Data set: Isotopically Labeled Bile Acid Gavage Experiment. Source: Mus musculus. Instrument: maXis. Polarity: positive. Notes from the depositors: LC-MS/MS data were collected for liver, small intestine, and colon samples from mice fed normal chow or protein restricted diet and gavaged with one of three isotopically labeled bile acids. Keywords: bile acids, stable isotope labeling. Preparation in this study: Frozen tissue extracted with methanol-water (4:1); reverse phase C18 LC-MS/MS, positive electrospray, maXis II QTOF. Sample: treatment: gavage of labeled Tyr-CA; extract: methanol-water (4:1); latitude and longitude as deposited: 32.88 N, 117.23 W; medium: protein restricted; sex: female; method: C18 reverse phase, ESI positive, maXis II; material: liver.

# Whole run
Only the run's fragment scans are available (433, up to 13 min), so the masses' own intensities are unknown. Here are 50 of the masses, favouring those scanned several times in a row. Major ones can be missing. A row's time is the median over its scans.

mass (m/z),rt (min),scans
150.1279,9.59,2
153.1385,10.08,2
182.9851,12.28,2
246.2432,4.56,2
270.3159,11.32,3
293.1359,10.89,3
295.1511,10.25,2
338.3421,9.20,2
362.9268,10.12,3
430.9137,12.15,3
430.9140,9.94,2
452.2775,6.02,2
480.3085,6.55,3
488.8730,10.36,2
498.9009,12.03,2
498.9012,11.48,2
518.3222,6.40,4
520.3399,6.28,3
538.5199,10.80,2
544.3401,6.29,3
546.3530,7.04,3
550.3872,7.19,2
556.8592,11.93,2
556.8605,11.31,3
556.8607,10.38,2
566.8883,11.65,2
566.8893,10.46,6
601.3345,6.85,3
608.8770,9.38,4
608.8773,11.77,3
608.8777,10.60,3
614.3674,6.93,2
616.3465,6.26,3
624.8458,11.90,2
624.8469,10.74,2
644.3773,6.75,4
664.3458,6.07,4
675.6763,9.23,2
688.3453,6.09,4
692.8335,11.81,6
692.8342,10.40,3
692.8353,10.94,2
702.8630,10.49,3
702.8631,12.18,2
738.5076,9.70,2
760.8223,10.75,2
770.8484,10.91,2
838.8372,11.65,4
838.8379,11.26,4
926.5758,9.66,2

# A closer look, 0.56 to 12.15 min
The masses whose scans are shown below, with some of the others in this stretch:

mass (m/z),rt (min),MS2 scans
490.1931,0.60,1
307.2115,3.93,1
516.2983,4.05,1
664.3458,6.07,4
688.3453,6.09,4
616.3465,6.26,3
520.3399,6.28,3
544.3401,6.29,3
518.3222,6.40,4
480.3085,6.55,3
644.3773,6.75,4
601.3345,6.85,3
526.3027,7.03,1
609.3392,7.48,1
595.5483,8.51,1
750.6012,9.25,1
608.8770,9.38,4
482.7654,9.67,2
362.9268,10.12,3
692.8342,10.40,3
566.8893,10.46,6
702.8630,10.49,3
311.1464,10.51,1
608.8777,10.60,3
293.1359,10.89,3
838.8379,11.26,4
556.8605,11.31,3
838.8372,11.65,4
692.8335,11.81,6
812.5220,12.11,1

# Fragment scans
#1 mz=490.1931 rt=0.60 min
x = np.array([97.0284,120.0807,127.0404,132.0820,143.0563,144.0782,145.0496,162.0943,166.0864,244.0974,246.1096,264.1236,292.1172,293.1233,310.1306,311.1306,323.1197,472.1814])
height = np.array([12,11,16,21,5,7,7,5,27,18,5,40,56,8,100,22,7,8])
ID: Peaks explained: 292.1172 C15H18NO5+, 264.1236 C14H18NO4+. C21H32NO12+; most likely C21H31NO12 as [M+H]+. No structure assigned. Confidence 0.98. Class: Carboxylic acids and derivatives.
Candidates for C21H31NO12 [M+H]+, with the chance of each: 0.24 O=C(O)C(Cc1ccccc1)NCC1(O)OCC(O)C(OC2OC(CO)C(O)C(O)C2O)C1O; 0.06 O=C(O)C(Cc1ccccc1)NCC1(O)OC(CO)C(OC2OC(CO)C(O)C(O)C2O)C1O (in silico); 0.70 other

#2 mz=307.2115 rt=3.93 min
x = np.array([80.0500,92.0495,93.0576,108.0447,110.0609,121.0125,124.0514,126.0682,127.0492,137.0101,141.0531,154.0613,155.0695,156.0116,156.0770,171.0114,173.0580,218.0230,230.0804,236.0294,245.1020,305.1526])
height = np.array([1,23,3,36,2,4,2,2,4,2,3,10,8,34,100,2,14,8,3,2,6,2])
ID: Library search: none. Formula: undetermined. Fragments with one fitting formula: 156.0770 C6H10N3O2+, 154.0613 C6H8N3O2+, 108.0447 C6H6NO+, 92.0495 C6H6N+.

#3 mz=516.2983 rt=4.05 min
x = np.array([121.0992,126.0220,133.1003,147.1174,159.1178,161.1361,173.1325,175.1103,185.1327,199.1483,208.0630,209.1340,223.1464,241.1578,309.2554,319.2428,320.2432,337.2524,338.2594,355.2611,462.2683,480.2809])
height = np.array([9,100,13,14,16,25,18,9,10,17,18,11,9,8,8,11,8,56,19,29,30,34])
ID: C26H46NO7S+; most likely C26H45NO7S as [M+H]+. No structure assigned. Confidence 0.72. Class: Steroids and steroid derivatives.

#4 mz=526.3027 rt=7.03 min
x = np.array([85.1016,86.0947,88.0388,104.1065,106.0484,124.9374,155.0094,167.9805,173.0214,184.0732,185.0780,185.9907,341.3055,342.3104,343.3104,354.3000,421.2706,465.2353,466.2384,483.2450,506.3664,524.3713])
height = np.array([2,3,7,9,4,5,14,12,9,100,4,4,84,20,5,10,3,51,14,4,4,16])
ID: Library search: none. Formula: undetermined. Fragments with one fitting formula: 104.1065 C5H14NO+, 88.0388 C3H6NO2+.

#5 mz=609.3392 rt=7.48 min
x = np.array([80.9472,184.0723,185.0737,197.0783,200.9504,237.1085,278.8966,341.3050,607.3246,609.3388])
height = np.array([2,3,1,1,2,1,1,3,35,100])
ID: Ion formula probably C34H50NaO8+.

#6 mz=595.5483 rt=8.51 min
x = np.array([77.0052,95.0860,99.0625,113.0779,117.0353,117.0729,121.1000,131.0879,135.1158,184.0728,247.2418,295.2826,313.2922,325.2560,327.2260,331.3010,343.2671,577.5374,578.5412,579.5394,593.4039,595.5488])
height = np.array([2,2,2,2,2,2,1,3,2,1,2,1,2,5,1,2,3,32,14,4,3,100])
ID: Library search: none. Formula: undetermined. Mass differences fit H2O to 577.5374. Fragments with one fitting formula: 95.0860 C7H11+.

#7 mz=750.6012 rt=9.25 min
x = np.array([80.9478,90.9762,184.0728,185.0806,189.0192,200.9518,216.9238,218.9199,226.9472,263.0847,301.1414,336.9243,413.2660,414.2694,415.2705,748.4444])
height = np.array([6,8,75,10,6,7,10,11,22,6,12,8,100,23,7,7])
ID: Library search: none. Tentative formulas, best first: C41H85NO8P+, score 0.41.

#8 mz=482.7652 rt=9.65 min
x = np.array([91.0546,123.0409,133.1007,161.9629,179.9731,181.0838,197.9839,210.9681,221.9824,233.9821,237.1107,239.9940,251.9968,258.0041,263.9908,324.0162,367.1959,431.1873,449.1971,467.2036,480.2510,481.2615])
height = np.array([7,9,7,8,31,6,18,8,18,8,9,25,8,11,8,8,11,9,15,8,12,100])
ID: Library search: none. Formula: undetermined. Fragments with one fitting formula: 133.1007 C10H13+, 91.0546 C7H7+.

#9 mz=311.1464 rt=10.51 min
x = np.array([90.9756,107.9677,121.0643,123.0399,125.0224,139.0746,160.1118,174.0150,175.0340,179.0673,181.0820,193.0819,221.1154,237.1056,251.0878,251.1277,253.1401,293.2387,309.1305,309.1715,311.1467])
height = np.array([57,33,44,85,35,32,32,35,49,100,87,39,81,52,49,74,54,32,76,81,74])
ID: Ion formula probably C14H24NaO6+. The call may need more than this one scan.

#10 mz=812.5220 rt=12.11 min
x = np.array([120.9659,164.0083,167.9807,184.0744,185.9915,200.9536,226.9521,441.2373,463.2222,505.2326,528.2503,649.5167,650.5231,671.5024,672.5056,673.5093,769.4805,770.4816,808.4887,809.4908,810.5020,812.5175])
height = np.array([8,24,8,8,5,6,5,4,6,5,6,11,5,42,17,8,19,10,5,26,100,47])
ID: The ion is C45H76NNaO8P+.

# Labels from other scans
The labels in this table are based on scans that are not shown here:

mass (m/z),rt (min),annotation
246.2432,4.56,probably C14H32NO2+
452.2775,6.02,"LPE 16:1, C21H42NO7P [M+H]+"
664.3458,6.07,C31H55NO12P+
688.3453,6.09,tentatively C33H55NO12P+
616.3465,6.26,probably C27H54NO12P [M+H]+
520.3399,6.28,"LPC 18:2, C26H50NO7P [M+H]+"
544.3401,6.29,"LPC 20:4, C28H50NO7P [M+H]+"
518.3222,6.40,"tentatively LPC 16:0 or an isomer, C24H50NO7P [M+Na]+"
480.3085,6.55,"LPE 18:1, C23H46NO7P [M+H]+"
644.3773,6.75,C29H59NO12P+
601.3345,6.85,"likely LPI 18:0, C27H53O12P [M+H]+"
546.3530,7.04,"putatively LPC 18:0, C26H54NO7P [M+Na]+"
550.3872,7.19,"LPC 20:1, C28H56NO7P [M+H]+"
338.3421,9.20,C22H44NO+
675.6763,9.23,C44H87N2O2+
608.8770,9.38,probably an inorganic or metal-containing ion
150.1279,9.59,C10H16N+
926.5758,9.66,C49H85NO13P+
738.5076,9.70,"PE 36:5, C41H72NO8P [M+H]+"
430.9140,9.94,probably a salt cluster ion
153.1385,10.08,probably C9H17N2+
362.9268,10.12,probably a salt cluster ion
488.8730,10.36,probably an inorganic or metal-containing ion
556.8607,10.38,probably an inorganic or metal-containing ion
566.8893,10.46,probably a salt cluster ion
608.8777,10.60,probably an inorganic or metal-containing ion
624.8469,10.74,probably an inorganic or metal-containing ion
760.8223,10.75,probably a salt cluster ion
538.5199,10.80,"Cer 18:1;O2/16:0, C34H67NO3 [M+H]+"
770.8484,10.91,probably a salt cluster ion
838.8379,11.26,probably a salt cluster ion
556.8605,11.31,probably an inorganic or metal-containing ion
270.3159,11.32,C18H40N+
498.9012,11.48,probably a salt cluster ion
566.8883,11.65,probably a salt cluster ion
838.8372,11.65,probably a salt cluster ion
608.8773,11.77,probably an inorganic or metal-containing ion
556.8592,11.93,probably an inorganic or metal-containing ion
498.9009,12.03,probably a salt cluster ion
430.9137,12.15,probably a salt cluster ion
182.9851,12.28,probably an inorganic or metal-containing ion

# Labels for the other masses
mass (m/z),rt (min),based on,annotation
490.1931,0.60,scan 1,probably C21H31NO12 [M+H]+
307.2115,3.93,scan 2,unassigned
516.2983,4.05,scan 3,probably C26H45NO7S [M+H]+
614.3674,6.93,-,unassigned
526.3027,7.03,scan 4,unassigned
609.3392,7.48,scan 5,tentatively C34H50NaO8+
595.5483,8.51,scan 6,unassigned
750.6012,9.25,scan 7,unassigned
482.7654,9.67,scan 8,unassigned
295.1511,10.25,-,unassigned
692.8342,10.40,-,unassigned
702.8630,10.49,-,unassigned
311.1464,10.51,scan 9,tentatively C14H24NaO6+
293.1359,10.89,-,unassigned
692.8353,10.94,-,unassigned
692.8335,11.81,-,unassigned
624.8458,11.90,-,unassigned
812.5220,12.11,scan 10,probably C45H76NNaO8P+
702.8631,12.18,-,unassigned